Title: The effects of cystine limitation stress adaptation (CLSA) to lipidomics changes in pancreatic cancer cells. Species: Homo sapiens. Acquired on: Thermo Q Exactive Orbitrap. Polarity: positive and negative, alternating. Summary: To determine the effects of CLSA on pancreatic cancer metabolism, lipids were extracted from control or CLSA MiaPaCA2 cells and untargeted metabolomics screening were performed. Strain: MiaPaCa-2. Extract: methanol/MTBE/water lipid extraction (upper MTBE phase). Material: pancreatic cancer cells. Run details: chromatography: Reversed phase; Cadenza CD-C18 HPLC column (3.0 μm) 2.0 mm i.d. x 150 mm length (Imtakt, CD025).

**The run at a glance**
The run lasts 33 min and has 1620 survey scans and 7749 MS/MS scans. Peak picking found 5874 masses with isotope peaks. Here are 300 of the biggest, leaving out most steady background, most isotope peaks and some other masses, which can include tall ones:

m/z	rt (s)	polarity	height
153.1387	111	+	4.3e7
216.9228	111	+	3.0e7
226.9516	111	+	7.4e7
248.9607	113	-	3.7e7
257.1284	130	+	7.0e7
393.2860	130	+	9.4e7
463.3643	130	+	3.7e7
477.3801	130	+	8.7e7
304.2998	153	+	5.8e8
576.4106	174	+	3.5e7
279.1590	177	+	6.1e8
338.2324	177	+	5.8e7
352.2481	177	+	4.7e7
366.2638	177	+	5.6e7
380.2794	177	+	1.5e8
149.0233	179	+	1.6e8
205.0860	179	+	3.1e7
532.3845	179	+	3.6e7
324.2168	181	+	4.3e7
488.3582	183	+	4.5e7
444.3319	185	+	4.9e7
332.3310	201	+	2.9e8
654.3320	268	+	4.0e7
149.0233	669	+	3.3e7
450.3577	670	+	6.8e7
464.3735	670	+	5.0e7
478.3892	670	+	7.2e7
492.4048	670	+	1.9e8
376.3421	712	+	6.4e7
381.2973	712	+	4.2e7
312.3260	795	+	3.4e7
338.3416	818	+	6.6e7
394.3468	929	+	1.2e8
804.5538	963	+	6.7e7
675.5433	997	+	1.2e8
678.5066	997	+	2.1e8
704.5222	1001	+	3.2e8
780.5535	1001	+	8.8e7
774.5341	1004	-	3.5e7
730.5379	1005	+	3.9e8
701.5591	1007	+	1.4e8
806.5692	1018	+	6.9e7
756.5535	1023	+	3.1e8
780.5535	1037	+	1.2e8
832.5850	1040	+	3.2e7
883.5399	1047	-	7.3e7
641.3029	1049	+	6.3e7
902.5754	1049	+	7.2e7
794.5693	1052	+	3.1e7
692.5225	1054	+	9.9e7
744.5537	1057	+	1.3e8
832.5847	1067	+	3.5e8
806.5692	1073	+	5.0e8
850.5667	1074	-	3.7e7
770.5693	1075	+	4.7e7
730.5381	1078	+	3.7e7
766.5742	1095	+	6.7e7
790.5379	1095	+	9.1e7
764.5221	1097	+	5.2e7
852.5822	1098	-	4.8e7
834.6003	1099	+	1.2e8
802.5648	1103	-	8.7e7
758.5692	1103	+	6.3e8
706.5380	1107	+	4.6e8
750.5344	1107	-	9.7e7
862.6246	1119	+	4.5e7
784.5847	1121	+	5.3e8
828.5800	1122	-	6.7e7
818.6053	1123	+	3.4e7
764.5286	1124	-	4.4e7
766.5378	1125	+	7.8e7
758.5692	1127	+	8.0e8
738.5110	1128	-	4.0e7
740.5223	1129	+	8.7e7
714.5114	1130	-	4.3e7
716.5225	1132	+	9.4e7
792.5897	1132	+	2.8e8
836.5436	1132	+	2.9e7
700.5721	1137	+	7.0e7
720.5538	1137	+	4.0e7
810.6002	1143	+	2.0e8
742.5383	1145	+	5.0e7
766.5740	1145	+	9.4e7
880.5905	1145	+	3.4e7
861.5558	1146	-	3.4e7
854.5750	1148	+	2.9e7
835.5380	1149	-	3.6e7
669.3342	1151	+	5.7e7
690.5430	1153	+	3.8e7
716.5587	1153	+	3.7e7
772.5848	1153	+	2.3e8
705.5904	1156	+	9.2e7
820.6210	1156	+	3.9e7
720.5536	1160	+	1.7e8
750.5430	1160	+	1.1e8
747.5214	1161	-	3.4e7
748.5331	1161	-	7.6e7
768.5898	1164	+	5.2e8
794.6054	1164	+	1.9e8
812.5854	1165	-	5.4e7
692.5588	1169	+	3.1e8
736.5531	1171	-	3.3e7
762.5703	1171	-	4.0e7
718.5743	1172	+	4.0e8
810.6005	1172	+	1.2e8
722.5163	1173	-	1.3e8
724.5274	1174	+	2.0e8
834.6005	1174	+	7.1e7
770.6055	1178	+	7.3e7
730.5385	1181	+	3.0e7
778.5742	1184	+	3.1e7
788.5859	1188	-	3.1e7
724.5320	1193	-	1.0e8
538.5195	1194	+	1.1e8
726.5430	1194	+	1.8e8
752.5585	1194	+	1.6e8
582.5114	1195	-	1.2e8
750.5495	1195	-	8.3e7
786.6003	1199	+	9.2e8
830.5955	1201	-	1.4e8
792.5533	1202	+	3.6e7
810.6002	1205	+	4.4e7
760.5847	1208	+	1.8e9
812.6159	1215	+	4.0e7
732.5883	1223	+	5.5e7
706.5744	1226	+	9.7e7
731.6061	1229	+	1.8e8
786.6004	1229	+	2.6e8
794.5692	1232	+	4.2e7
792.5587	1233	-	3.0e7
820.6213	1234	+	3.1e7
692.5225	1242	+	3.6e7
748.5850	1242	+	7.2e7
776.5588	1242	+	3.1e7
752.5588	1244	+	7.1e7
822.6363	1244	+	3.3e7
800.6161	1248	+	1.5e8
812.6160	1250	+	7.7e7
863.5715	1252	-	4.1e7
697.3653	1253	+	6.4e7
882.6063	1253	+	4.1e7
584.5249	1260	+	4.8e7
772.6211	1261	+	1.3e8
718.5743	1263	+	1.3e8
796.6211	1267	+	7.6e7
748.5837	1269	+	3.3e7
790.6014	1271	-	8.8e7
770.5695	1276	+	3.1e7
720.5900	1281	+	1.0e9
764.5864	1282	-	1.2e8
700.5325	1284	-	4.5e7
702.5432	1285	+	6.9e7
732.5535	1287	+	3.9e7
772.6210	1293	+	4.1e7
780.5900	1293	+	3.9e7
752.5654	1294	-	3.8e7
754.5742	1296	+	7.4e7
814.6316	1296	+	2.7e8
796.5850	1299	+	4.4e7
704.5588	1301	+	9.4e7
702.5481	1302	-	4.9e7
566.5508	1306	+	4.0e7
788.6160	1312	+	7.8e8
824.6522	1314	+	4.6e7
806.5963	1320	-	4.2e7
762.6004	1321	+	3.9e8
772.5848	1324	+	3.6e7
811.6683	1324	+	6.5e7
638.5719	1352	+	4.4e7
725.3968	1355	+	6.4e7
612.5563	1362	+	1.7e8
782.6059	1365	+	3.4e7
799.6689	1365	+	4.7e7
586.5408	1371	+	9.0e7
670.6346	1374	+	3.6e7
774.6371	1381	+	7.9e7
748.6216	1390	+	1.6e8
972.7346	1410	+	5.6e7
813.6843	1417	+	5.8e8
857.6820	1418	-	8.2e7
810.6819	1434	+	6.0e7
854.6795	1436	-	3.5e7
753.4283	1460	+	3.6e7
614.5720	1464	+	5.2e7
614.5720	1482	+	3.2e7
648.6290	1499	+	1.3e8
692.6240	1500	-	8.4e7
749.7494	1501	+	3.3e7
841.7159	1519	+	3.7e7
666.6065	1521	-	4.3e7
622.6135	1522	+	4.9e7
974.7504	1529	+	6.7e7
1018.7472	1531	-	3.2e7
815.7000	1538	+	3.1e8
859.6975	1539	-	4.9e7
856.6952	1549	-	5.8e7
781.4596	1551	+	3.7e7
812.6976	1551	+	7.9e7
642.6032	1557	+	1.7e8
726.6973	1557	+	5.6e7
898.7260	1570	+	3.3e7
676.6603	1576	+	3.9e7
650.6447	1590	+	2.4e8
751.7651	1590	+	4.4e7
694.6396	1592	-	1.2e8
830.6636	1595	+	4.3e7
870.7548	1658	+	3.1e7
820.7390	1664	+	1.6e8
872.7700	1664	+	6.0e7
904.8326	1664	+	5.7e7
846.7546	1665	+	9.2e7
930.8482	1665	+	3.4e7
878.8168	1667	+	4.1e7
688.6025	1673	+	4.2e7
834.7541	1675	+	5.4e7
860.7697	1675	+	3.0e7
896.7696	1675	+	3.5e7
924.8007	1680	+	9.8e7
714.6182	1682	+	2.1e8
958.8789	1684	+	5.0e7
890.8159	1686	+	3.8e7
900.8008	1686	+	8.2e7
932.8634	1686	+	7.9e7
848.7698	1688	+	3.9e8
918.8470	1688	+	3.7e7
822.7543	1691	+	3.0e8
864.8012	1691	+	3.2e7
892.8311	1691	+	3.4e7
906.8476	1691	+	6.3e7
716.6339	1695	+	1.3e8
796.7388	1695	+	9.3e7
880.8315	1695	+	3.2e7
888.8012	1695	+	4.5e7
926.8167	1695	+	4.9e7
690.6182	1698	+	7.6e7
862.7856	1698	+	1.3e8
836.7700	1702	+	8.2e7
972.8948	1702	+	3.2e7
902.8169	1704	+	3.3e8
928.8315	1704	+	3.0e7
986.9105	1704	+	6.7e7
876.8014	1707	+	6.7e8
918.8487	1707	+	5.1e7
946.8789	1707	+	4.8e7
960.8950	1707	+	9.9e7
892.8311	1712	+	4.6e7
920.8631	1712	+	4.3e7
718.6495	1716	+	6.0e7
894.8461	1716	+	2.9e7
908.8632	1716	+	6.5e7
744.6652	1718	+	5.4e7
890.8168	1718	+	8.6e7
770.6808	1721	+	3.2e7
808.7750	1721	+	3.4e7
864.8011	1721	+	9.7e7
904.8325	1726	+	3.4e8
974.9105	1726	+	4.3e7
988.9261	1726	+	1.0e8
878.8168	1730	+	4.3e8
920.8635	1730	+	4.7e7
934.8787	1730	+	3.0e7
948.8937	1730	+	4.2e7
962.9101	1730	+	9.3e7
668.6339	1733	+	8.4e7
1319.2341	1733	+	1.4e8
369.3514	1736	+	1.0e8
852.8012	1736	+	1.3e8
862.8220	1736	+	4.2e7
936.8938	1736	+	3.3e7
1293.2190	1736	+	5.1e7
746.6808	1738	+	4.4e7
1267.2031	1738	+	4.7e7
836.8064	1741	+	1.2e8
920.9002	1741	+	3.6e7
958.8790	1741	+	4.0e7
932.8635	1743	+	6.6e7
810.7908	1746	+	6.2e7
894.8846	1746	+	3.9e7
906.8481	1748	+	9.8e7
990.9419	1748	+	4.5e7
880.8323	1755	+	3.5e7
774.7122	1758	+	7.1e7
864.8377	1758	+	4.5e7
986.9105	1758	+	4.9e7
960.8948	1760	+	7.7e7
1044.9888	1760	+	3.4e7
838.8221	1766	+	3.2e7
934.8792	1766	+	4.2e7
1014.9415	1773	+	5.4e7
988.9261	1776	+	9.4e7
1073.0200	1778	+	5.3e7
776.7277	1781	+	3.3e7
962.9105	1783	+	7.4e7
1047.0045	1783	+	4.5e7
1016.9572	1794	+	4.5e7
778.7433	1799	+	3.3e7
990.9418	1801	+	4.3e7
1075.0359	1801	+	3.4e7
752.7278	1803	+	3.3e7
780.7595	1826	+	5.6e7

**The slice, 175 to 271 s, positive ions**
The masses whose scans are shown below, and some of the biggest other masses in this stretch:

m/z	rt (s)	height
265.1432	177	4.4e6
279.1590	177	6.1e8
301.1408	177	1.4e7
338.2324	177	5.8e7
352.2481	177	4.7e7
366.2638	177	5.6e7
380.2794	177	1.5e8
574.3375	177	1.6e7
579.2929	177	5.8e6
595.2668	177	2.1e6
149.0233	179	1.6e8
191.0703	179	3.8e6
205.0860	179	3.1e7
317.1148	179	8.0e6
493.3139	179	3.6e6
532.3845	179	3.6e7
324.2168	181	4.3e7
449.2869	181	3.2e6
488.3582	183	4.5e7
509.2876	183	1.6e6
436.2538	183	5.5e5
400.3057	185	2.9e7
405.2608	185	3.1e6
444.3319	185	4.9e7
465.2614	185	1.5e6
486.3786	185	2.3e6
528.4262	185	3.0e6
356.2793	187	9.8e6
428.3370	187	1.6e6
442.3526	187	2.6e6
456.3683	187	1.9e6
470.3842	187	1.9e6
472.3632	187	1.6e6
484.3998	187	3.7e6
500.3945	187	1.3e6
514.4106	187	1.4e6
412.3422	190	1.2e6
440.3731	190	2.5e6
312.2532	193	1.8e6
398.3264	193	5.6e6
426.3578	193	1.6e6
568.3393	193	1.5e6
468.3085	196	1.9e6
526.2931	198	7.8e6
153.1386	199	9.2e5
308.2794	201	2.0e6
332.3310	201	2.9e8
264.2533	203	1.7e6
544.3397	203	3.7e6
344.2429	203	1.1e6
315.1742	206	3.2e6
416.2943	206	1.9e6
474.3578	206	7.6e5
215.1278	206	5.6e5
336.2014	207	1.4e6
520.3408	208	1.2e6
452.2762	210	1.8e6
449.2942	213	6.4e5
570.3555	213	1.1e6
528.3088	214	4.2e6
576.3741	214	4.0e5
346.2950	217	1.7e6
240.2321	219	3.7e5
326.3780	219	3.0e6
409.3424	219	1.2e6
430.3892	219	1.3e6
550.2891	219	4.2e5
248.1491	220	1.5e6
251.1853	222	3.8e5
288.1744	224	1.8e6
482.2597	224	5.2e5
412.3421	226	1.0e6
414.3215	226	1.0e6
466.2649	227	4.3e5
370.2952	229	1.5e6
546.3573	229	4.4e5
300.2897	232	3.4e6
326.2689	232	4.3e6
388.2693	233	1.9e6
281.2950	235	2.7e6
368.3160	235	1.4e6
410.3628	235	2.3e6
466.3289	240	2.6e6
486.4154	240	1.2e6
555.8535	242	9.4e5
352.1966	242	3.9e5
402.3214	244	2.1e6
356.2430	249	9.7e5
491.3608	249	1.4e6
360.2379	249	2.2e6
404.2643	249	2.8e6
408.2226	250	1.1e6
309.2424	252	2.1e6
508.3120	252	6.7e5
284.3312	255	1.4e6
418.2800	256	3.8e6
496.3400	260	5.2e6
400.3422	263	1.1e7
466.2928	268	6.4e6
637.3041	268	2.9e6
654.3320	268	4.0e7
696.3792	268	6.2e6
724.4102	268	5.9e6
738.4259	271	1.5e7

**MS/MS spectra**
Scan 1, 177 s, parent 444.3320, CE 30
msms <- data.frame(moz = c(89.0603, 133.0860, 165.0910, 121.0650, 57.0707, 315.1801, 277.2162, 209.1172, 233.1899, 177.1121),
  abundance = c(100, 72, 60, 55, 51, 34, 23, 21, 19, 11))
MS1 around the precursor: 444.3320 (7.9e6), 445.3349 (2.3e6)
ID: [M+NH4]+ of C24H42O6, probably CC(C)(C)CC(C)(C)c1ccc(OCCOCCOCCOCCOCCO)cc1. (p = 0.76). Likely class: Benzene and substituted derivatives.
Assigned peaks: 57.0707: C4H9+ (piece *C(C)(C)C) | 121.0650: C8H9O+ | 165.0910: C10H13O2+ | 209.1172: C12H17O3+ | 233.1899: C16H25O+ (piece *CCOc1ccc(C(C)(C)CC(C)(C)C)cc1) | 315.1801: C16H27O6+ (piece *c1ccc(OCCOCCOCCOCCOCCO)cc1)
Chance of each structure for C24H42O6 [M+NH4]+: CC(C)(C)CC(C)(C)c1ccc(OCCOCCOCCOCCOCCO)cc1, p=0.76 | none of these, p=0.24

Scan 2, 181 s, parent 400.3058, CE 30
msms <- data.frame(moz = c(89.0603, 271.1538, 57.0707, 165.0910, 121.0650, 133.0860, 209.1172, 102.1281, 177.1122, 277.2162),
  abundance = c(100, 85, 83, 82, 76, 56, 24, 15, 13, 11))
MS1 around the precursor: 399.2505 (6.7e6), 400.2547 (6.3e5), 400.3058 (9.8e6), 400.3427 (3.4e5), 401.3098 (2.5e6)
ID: [M+NH4]+ of C22H38O5, probably Triton X-45(n=4), CC(C)(C)CC(C)(C)c1ccc(OCCOCCOCCOCCO)cc1. (p = 0.79). Likely class: Benzene and substituted derivatives.
Assigned peaks: 57.0707: C4H9+ (piece *C(C)(C)C) | 121.0650: C8H9O+ | 165.0910: C10H13O2+ | 209.1172: C12H17O3+ | 271.1538: C14H23O5+ (piece *c1ccc(OCCOCCOCCOCCO)cc1)
Chance of each structure for C22H38O5 [M+NH4]+: Triton X-45(n=4), CC(C)(C)CC(C)(C)c1ccc(OCCOCCOCCOCCO)cc1, p=0.79 | none of these, p=0.21

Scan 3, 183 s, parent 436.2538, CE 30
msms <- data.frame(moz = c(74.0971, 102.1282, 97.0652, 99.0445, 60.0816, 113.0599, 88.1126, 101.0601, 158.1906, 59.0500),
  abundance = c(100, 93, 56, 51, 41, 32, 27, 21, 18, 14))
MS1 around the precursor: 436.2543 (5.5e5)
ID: Best ion formula, uncertain: C20H38NO9+. The call may need more than this one scan. (p = 0.66).
Assigned peaks: 59.0500: C3H7O+ | 97.0652: C6H9O+ | 99.0445: C5H7O2+ | 101.0601: C5H9O2+ | 113.0599: C6H9O2+ | 158.1906: C10H24N+

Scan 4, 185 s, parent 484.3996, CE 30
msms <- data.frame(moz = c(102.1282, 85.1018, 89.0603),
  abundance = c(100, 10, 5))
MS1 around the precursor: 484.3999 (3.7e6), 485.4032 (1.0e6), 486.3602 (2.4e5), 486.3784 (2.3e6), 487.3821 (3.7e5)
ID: Ion C28H54NO5+; neutral C28H53NO5, RDBE 3; structure open.
Assigned peaks: 85.1018: C6H13+ | 102.1282: C6H16N+

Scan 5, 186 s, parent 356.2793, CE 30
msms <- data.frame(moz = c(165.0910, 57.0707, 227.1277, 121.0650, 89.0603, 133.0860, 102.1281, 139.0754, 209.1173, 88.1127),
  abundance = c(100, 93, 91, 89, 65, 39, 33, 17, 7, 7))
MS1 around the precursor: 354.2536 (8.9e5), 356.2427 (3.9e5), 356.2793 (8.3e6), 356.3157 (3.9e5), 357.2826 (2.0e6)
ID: The ion is C20H38NO4+. (p = 1.00). Likely class: Benzene and substituted derivatives.
Assigned peaks: 57.0707: C4H9+ | 121.0650: C8H9O+ | 139.0754: C8H11O2+ | 165.0910: C10H13O2+ | 227.1277: C12H19O4+

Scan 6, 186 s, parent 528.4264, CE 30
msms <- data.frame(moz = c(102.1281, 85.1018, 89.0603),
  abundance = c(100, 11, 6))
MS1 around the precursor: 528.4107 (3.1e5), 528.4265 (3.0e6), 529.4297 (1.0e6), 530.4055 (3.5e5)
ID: The ion is best explained as C30H58NO6+.
Assigned peaks: 85.1018: C6H13+

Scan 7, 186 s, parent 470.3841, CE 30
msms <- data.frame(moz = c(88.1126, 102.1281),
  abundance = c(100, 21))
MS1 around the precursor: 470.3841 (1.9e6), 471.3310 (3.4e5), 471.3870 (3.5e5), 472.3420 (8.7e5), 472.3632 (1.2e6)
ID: Best formula C27H51NO5 as [M+H]+; not identified further.
Assigned peaks: 88.1126: C5H14N+ | 102.1281: C6H16N+

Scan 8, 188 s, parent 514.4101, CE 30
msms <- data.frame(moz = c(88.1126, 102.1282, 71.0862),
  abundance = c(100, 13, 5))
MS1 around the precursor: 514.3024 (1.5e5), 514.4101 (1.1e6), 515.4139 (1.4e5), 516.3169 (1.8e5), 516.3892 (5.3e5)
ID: Tentative formulas, best first: C29H56NO6+ 0.88. Under C29H56NO6+: fragment formulas: 102.1282 C6H16N+, 88.1126 C5H14N+, 71.0862 C5H11+.

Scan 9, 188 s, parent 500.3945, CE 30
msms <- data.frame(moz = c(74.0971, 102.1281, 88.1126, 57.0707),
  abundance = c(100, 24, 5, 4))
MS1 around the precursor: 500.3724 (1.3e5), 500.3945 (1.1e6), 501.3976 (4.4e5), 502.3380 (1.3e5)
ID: Formula only (level 4): ion C28H54NO6+; adduct uncertain.
Assigned peaks: 57.0707: C4H9+ | 74.0971: C4H12N+ | 88.1126: C5H14N+ | 102.1281: C6H16N+

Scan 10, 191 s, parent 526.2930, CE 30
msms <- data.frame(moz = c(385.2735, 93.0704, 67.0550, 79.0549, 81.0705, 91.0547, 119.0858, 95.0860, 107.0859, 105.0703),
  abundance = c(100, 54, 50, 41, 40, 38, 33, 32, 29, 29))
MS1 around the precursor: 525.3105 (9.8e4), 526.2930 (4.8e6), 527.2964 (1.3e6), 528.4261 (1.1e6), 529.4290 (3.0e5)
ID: LPE 22:6, C27H44NO7P, [M+H]+; lysophosphatidylethanolamine by its class-specific fragments. Double-bond position and branching are not determined.
Assigned peaks: 67.0550: C5H7+ | 79.0549: C6H7+ | 81.0705: C6H9+ | 91.0547: C7H7+ | 93.0704: C7H9+ | 95.0860: C7H11+ | 105.0703: C8H9+ | 107.0859: C8H11+ | 119.0858: C9H11+ | 385.2735: C25H37O3+

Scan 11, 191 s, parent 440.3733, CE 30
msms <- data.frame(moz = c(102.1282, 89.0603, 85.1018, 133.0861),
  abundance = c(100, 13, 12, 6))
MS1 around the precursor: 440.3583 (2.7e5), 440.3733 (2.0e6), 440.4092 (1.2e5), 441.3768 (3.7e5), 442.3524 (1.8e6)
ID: Best ion formula, uncertain: C26H50NO4+. (p = 0.51).
Assigned peaks: 85.1018: C6H13+ | 102.1282: C6H16N+

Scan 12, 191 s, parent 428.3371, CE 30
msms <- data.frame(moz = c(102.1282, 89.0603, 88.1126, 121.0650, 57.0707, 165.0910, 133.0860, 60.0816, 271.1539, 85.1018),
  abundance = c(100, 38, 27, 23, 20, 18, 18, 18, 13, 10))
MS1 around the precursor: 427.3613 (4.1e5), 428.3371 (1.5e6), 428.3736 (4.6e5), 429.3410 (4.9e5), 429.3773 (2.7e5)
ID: The ion is C24H46NO5+. (p = 1.00). Likely class: Benzene and substituted derivatives.
Assigned peaks: 57.0707: C4H9+ | 85.1018: C6H13+ | 121.0650: C8H9O+ | 165.0910: C10H13O2+ | 271.1539: C14H23O5+

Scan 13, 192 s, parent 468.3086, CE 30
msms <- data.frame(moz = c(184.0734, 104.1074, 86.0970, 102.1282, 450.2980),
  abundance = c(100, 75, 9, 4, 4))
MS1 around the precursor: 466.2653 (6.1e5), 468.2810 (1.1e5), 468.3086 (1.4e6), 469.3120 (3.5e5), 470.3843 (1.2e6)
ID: Fragments are those of a lysophosphatidylcholine. Mass fits LPC 14:0, C22H46NO7P, as [M+H]+. Branching and the place of the chain on the backbone are not determined.
Assigned peaks: 86.0970: C5H12N+ | 102.1282: C6H16N+ | 104.1074: C5H14NO+ | 184.0734: C5H15NO4P+ | 450.2980: C22H45NO6P+ loss of H2O

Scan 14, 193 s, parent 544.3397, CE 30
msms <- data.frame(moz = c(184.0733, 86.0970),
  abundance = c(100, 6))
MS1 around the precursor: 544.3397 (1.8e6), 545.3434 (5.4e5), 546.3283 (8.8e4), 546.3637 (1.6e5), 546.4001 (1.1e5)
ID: [M+H]+ of LPC 20:4, C28H50NO7P (rule-based lipid annotation). The chain is known only by its carbons and double bonds.
Assigned peaks: 86.0970: C5H12N+ | 184.0733: C5H15NO4P+

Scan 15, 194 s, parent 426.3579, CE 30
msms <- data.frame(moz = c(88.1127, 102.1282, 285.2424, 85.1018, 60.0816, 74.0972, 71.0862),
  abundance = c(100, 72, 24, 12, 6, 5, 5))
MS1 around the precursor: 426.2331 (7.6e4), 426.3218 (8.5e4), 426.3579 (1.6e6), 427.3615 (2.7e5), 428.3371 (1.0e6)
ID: Best ion formula, uncertain: C25H48NO4+. The call may need more than this one scan. (p = 0.54).
Assigned peaks: 71.0862: C5H11+ | 85.1018: C6H13+ | 285.2424: C17H33O3+

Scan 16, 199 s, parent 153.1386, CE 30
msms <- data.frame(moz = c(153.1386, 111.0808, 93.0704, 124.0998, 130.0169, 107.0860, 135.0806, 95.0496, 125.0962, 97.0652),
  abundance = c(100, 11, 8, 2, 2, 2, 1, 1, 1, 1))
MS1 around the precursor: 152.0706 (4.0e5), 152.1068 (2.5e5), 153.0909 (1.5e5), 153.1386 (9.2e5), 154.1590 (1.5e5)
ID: Best ion formula, uncertain: C9H17N2+.

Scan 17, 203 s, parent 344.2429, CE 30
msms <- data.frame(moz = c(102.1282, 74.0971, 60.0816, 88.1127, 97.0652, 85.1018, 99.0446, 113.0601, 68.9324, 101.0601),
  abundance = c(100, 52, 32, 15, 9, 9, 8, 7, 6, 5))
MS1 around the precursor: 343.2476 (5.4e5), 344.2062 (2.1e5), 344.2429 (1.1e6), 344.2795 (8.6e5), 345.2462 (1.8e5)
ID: Best ion formula, uncertain: C18H34NO5+. (p = 0.81) The spectrum may be mixed.
Assigned peaks: 60.0816: C3H10N+ | 74.0971: C4H12N+ | 85.1018: C6H13+ | 88.1127: C5H14N+ | 97.0652: C6H9O+ | 99.0446: C5H7O2+ | 101.0601: C5H9O2+ | 102.1282: C6H16N+ | 113.0601: C6H9O2+

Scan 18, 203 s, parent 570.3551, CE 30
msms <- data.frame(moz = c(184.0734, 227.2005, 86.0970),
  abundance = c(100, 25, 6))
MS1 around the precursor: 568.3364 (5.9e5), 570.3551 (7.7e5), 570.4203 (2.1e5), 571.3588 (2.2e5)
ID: The ion is C30H53NO7P+. (p = 1.00). Likely class: Glycerophospholipids.
Assigned peaks: 86.0970: C5H12N+ | 184.0734: C5H15NO4P+ | 227.2005: C14H27O2+

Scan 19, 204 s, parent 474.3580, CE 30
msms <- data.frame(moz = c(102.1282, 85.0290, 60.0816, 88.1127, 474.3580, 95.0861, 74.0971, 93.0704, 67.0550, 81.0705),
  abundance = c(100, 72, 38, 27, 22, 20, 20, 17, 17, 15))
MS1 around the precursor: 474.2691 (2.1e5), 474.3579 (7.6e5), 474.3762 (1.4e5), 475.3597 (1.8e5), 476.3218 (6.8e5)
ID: The ion is C29H48NO4+. (p = 0.98). Likely class: Fatty Acyls.
Assigned peaks: 60.0816: C3H10N+ | 67.0550: C5H7+ | 74.0971: C4H12N+ | 81.0705: C6H9+ | 85.0290: C4H5O2+ | 88.1127: C5H14N+ | 93.0704: C7H9+ | 95.0861: C7H11+ | 102.1282: C6H16N+ | 474.3580: precursor

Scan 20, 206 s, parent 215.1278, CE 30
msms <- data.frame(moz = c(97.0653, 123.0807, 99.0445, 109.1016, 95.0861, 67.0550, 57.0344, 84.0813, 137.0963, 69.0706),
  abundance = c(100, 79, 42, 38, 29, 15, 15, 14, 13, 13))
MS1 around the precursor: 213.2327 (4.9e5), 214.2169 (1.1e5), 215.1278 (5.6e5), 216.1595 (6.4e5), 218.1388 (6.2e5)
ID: Mass differences fit C6H10O4 to 69.0706. Small ions: 137.0963 C9H13O+, 123.0807 C8H11O+, 109.1016 C8H13+, 99.0445 C5H7O2+, 97.0653 C6H9O+, 95.0861 C7H11+, 84.0813 C5H10N+, 69.0706 C5H9+, 67.0550 C5H7+.

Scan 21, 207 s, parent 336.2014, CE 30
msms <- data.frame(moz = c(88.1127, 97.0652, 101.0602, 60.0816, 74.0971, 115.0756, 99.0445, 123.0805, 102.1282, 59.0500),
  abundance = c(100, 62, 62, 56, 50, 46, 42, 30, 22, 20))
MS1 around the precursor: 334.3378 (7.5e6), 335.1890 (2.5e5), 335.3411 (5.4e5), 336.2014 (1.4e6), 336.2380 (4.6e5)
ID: Best ion formula, uncertain: C15H30NO7+. (p = 0.69).
Assigned peaks: 59.0500: C3H7O+ | 97.0652: C6H9O+ | 99.0445: C5H7O2+ | 101.0602: C5H9O2+ | 115.0756: C6H11O2+ | 123.0805: C8H11O+

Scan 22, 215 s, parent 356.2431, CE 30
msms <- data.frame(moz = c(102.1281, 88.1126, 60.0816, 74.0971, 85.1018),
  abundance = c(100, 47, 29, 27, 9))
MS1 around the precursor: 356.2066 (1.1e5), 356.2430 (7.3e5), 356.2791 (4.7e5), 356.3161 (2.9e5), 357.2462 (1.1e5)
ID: Best ion formula, uncertain: C19H34NO5+. (p = 0.87) The spectrum may be mixed.
Assigned peaks: 60.0816: C3H10N+ | 74.0971: C4H12N+ | 85.1018: C6H13+ | 88.1126: C5H14N+ | 102.1281: C6H16N+
Chance of each structure for C19H30O5 [M+NH4]+: Dodecyl gallate, CCCCCCCCCCCCOC(=O)c1cc(O)c(O)c(O)c1, p=0.18 | none of these, p=0.82

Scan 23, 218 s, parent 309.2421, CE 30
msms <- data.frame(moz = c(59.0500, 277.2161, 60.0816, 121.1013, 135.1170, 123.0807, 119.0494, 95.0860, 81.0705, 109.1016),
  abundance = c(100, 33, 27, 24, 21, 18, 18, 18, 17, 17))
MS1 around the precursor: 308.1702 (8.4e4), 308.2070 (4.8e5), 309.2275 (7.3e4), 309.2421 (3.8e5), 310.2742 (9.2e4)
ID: Best ion formula, uncertain: C19H33O3+. (p = 0.61).
Assigned peaks: 59.0500: C3H7O+ | 81.0705: C6H9+ | 95.0860: C7H11+ | 109.1016: C8H13+ | 119.0494: C8H7O+ | 121.1013: C9H13+ | 123.0807: C8H11O+ | 135.1170: C10H15+ | 277.2161: C18H29O2+ loss of CH4O

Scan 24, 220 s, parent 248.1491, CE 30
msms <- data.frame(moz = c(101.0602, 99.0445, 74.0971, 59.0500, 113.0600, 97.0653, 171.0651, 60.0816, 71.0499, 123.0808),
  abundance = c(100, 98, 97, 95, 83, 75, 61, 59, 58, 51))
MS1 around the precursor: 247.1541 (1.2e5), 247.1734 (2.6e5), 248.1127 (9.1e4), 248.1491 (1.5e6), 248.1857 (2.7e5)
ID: Best ion formula, uncertain: C11H22NO5+. (p = 0.87).
Assigned peaks: 59.0500: C3H7O+ | 71.0499: C4H7O+ | 97.0653: C6H9O+ | 99.0445: C5H7O2+ | 101.0602: C5H9O2+ | 113.0600: C6H9O2+ | 123.0808: C8H11O+ | 171.0651: C8H11O4+

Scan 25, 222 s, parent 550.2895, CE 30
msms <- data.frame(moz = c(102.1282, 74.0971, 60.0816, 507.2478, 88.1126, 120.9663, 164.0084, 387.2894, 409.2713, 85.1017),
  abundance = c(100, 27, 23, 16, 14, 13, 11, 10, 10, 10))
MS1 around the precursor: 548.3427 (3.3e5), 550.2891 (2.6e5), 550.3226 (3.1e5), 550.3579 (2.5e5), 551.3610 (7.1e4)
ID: Best ion formula, uncertain: C27H46NNaO7P+. Another ion of the same compound would help confirm this. (p = 0.73) The spectrum may be mixed.
Assigned peaks: 60.0816: C3H10N+ | 74.0971: C4H12N+ | 85.1017: C6H13+ | 88.1126: C5H14N+ | 102.1282: C6H16N+ | 164.0084: C2H8NNaO4P+ | 387.2894: C25H39O3+ | 409.2713: C25H38NaO3+ | 507.2478: C25H41NaO7P+ loss of C2H5N

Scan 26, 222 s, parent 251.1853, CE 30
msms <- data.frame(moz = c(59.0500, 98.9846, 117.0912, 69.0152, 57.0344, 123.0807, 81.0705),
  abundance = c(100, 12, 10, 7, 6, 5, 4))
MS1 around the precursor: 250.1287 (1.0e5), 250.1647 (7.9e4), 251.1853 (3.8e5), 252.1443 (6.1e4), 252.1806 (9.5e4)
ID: Tentatively Tetrapropylene glycol, CC(O)COC(C)COC(C)COC(C)CO or a related isomer (C12H26O5, [M+H]+). (p = 0.51). Likely class: Organooxygen compounds.
Assigned peaks: 57.0344: C3H5O+ | 59.0500: C3H7O+ | 81.0705: C6H9+ | 117.0912: C6H13O2+ | 123.0807: C8H11O+
Chance of each structure for C12H26O5 [M+H]+: Tetrapropylene glycol, CC(O)COC(C)COC(C)COC(C)CO, p=0.31 | CC(O)COCC(C)OC(C)COCC(C)O, p=0.07 | 1-[2-[2-(2-hydroxypropoxy)propoxy]propoxy]propan-2-ol, CC(O)COCC(C)OCC(C)OCC(C)O, p=0.06 | 3-[3-[3-(3-hydroxypropoxy)propoxy]propoxy]propan-1-ol, OCCCOCCCOCCCOCCCO, p=0.04 | none of these, p=0.52

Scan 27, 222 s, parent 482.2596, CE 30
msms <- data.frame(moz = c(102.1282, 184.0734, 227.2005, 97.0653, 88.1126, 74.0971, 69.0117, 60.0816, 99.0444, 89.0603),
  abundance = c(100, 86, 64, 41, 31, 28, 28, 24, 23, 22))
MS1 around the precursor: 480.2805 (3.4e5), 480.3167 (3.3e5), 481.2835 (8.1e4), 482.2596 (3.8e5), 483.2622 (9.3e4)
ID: Small ions: 102.1282 C6H16N+, 99.0444 C5H7O2+, 97.0653 C6H9O+, 89.0603 C4H9O2+, 88.1126 C5H14N+, 74.0971 C4H12N+. Possible markers: 89.0603 (polyethylene glycol unit).

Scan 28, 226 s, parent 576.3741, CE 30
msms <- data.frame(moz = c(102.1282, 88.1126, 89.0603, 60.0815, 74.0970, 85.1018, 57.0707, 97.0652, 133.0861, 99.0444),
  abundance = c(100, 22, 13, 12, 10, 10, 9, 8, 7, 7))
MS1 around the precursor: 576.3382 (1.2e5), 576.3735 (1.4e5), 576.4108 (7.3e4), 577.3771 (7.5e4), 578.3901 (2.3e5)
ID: Best ion formula, uncertain: C29H54NO10+. The call may need more than this one scan. (p = 0.81) The spectrum may be mixed.
Assigned peaks: 57.0707: C4H9+ | 85.1018: C6H13+ | 89.0603: C4H9O2+ | 97.0652: C6H9O+ | 99.0444: C5H7O2+ | 133.0861: C6H13O3+

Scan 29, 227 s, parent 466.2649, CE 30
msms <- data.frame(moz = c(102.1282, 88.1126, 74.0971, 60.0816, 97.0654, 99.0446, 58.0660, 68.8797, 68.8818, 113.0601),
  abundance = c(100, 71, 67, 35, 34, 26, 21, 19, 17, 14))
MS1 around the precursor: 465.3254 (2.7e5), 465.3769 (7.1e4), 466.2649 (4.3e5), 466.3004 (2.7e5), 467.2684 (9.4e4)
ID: Tentative formulas, best first: C21H40NO10+ 0.78. Under C21H40NO10+: assigned product ions: 113.0601 C6H9O2+, 99.0446 C5H7O2+, 97.0654 C6H9O+.

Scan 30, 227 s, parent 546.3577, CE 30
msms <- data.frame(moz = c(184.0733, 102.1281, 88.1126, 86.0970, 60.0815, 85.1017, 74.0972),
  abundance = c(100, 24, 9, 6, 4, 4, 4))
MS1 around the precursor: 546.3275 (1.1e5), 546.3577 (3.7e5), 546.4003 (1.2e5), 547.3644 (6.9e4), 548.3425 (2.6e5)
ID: A weak lead: LPC 20:3 or its isomer PC O-20:3, C28H52NO7P, [M+H]+. (p = 0.62).
Assigned peaks: 60.0815: C3H10N+ | 74.0972: C4H12N+ | 85.1017: C6H13+ | 86.0970: C5H12N+ | 88.1126: C5H14N+ | 102.1281: C6H16N+ | 184.0733: C5H15NO4P+

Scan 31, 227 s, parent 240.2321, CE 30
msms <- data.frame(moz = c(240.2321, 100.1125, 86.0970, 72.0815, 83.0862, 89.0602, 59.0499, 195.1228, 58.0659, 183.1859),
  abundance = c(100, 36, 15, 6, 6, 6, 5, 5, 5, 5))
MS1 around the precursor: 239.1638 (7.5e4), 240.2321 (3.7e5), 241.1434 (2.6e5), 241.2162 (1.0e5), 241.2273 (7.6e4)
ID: Best ion formula, uncertain: C15H30NO+. (p = 0.78).
Assigned peaks: 58.0659: C3H8N+ | 59.0499: C3H7O+ | 72.0815: C4H10N+ | 83.0862: C6H11+ | 86.0970: C5H12N+ | 100.1125: C6H14N+ | 240.2321: precursor

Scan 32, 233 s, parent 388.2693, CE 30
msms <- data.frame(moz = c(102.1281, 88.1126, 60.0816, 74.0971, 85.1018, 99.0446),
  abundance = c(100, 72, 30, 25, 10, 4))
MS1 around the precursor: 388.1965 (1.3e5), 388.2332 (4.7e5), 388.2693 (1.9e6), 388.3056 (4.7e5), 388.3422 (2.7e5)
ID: Best ion formula, uncertain: C20H38NO6+. (p = 0.81).
Assigned peaks: 85.1018: C6H13+ | 99.0446: C5H7O2+

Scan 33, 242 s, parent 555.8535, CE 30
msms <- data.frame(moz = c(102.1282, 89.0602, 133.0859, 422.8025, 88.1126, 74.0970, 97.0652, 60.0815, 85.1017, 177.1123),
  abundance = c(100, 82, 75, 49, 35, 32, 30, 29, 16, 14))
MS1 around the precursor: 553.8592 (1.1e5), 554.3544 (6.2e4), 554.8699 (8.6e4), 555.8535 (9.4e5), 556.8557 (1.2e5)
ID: Small ions: 133.0859 C6H13O3+, 102.1282 C6H16N+, 97.0652 C6H9O+, 89.0602 C4H9O2+, 88.1126 C5H14N+, 85.1017 C6H13+, 74.0970 C4H12N+, 60.0815 C3H10N+. Possible markers: 133.0859 (polyethylene glycol unit), 89.0602 (polyethylene glycol unit).

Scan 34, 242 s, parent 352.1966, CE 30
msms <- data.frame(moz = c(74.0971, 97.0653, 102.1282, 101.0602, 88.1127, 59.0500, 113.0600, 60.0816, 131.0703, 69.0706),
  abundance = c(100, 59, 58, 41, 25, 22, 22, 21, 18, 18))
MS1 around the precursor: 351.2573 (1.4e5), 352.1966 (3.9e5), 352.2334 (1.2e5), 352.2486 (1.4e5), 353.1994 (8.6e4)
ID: Best ion formula, uncertain: C15H30NO8+. (p = 0.78).
Assigned peaks: 59.0500: C3H7O+ | 69.0706: C5H9+ | 97.0653: C6H9O+ | 101.0602: C5H9O2+ | 113.0600: C6H9O2+ | 131.0703: C6H11O3+

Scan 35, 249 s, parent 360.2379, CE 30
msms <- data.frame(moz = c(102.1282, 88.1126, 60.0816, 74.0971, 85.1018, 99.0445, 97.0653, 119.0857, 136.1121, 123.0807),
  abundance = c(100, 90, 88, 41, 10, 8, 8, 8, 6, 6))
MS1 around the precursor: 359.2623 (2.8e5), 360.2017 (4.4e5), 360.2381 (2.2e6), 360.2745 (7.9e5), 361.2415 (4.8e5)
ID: Best ion formula, uncertain: C18H34NO6+. The call may need more than this one scan. (p = 0.80).
Assigned peaks: 60.0816: C3H10N+ | 74.0971: C4H12N+ | 85.1018: C6H13+ | 88.1126: C5H14N+ | 97.0653: C6H9O+ | 99.0445: C5H7O2+ | 102.1282: C6H16N+ | 119.0857: C9H11+ | 123.0807: C8H11O+ | 136.1121: C9H14N+

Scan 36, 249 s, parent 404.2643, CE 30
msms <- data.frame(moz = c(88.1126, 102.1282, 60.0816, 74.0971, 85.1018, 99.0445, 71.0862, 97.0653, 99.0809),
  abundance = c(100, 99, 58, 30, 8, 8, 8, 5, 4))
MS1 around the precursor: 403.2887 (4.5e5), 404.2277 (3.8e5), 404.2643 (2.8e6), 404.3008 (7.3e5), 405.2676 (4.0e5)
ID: Small ions: 102.1282 C6H16N+, 99.0445 C5H7O2+, 97.0653 C6H9O+, 88.1126 C5H14N+, 85.1018 C6H13+, 74.0971 C4H12N+, 71.0862 C5H11+.

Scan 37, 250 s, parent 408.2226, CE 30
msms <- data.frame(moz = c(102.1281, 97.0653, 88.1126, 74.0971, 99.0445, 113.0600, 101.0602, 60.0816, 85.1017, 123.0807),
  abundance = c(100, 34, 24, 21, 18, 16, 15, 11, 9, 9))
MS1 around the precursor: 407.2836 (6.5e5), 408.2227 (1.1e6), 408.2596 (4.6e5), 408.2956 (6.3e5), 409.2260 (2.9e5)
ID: Best ion formula, uncertain: C18H34NO9+. (p = 0.78) The spectrum may be mixed.
Assigned peaks: 85.1017: C6H13+ | 97.0653: C6H9O+ | 99.0445: C5H7O2+ | 101.0602: C5H9O2+ | 113.0600: C6H9O2+ | 123.0807: C8H11O+

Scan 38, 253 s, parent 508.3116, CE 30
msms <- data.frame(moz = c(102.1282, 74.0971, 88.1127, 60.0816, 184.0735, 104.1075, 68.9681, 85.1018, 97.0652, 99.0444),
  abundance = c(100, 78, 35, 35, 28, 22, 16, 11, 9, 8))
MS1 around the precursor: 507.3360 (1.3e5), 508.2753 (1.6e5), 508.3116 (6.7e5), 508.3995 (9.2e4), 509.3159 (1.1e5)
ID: Tentative formulas, best first: C24H46NO10+ 0.74. Under C24H46NO10+: assigned ions: 99.0444 C5H7O2+, 97.0652 C6H9O+, 85.1018 C6H13+.

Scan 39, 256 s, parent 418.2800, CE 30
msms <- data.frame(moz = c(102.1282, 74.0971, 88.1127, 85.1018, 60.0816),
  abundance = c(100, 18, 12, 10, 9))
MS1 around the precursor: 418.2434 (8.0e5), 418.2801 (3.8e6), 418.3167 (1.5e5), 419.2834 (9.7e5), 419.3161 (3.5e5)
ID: Tentative formulas, best first: C21H40NO7+ 0.89. Under C21H40NO7+: fragment formulas: 102.1282 C6H16N+, 88.1127 C5H14N+, 85.1018 C6H13+, 74.0971 C4H12N+, 60.0816 C3H10N+.

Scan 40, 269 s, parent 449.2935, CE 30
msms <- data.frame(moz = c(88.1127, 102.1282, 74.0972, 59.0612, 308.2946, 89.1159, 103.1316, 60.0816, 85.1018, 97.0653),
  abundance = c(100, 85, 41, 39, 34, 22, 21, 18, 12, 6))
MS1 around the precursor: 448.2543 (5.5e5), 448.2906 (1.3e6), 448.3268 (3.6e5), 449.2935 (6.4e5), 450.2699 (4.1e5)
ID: Small ions: 102.1282 C6H16N+, 97.0653 C6H9O+, 88.1127 C5H14N+, 85.1018 C6H13+, 74.0972 C4H12N+. Tentative formulas, best first: C26H42ClN2O2+ 0.08.

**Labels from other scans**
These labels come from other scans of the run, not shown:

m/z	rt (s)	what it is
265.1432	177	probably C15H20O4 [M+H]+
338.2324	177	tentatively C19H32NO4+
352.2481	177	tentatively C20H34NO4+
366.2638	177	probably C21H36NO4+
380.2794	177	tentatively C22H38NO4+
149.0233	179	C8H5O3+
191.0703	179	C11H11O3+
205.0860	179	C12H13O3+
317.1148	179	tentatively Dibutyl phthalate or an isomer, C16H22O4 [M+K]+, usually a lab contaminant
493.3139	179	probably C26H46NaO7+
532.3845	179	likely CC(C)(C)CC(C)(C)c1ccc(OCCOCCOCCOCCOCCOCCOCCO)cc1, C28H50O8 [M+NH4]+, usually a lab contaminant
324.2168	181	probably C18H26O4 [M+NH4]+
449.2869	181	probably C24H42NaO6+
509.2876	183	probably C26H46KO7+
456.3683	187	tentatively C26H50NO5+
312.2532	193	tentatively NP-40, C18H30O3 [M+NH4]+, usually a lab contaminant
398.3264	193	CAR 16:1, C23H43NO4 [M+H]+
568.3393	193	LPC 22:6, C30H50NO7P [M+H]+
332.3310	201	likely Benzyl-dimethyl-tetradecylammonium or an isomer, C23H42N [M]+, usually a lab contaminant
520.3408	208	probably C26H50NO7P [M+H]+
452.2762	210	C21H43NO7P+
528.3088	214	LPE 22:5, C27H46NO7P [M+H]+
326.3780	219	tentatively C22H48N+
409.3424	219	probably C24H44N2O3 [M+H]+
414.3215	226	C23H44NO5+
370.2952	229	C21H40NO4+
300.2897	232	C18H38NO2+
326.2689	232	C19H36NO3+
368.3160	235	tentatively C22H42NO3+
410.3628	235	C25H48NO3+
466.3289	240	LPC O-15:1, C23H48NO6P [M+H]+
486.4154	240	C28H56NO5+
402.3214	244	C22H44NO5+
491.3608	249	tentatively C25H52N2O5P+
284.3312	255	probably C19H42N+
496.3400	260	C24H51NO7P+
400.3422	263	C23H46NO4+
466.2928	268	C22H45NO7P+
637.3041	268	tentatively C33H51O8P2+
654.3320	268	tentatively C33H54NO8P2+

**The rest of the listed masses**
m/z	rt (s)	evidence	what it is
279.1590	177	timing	probably [M+H]+ of the molecule that gives 317.1148 (tentatively Dibutyl phthalate or an isomer), usually a lab contaminant
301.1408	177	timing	probably [M+Na]+ of the molecule that gives 317.1148 (tentatively Dibutyl phthalate or an isomer), usually a lab contaminant
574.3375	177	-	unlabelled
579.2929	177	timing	probably [2M+Na]+ of the molecule that gives 317.1148 (tentatively Dibutyl phthalate or an isomer), usually a lab contaminant
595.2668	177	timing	probably [2M+K]+ of the molecule that gives 317.1148 (tentatively Dibutyl phthalate or an isomer), usually a lab contaminant
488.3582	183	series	likely an ethoxylated polymer, in a series with steps of C2H4O
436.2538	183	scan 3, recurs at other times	tentatively C20H38NO9+ (perhaps background, or a peak's tail)
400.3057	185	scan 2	likely Triton X-45(n=4), C22H38O5 [M+NH4]+, usually a lab contaminant
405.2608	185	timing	probably [M+Na]+ of the molecule that gives 400.3057 (likely Triton X-45(n=4)), usually a lab contaminant
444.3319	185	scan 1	likely CC(C)(C)CC(C)(C)c1ccc(OCCOCCOCCOCCOCCO)cc1, C24H42O6 [M+NH4]+, usually a lab contaminant
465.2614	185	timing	probably [M+K]+ of the molecule that gives 444.3319 (likely CC(C)(C)CC(C)(C)c1ccc(OCCOCCOCCOCCOCCO)cc1), usually a lab contaminant
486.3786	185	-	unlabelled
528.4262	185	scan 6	C30H58NO6+
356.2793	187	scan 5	C20H38NO4+, in a PEG-type series, so probably a contaminant
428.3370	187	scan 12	C24H46NO5+
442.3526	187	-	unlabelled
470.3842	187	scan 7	probably C27H51NO5 [M+H]+
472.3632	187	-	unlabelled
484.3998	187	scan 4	C28H54NO5+
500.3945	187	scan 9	C28H54NO6+
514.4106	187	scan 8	unlabelled
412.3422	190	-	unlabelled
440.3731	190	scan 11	tentatively C26H50NO4+
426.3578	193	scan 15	tentatively C25H48NO4+
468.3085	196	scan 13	LPC 14:0, C22H46NO7P [M+H]+
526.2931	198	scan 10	LPE 22:6, C27H44NO7P [M+H]+
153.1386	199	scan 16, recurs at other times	tentatively C9H17N2+ (perhaps background, or a peak's tail)
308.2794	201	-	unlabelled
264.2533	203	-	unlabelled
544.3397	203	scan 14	LPC 20:4, C28H50NO7P [M+H]+
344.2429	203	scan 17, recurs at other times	tentatively C18H34NO5+ (the spectrum may be mixed) (perhaps background, or a peak's tail)
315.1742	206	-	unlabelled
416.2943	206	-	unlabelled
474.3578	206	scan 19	C29H48NO4+
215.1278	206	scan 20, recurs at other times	unlabelled (perhaps background, or a peak's tail)
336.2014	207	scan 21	tentatively C15H30NO7+
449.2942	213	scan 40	unlabelled
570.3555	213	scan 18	C30H53NO7P+
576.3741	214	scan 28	tentatively C29H54NO10+ (the spectrum may be mixed)
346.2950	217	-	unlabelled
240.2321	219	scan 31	tentatively C15H30NO+
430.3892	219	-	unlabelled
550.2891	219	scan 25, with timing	probably [M+Na]+ of the molecule that gives 528.3088 (LPE 22:5)
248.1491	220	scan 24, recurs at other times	tentatively C11H22NO5+ (perhaps background, or a peak's tail)
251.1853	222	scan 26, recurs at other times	tentatively Tetrapropylene glycol or an isomer, C12H26O5 [M+H]+, usually a lab contaminant (perhaps background, or a peak's tail)
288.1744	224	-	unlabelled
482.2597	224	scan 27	unlabelled
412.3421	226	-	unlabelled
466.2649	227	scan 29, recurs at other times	unlabelled (perhaps background, or a peak's tail)
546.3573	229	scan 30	tentatively LPC 20:3 or its isomer PC O-20:3, C28H52NO7P [M+H]+
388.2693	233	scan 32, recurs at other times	tentatively C20H38NO6+ (perhaps background, or a peak's tail)
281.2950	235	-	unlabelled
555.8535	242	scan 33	unlabelled
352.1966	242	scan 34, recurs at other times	tentatively C15H30NO8+ (perhaps background, or a peak's tail)
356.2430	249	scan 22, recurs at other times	tentatively C19H34NO5+ (the spectrum may be mixed) (perhaps background, or a peak's tail)
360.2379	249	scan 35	tentatively C18H34NO6+
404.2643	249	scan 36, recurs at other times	unlabelled (perhaps background, or a peak's tail)
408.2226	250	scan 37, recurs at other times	tentatively C18H34NO9+ (the spectrum may be mixed) (perhaps background, or a peak's tail)
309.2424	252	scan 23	tentatively C19H33O3+
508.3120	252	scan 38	unlabelled
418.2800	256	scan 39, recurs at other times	unlabelled (perhaps background, or a peak's tail)
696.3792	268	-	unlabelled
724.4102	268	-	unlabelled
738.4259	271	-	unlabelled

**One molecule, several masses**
- At 179 s, 5 masses probably come from one molecule, tentatively Dibutyl phthalate or an isomer (C16H22O4), usually a lab contaminant: 317.1148 [M+K]+, 279.1590 [M+H]+, 301.1408 [M+Na]+, 579.2929 [2M+Na]+ and 595.2668 [2M+K]+.
- At 185 s, 2 masses probably come from one molecule, likely CC(C)(C)CC(C)(C)c1ccc(OCCOCCOCCOCCOCCO)cc1 (C24H42O6), usually a lab contaminant: 444.3319 [M+NH4]+ and 465.2614 [M+K]+.
- At 185 s, 2 masses probably come from one molecule, likely Triton X-45(n=4) (C22H38O5), usually a lab contaminant: 400.3057 [M+NH4]+ and 405.2608 [M+Na]+.
- At 214 s, 2 masses probably come from one molecule, LPE 22:5 (C27H46NO7P): 528.3088 [M+H]+ and 550.2891 [M+Na]+.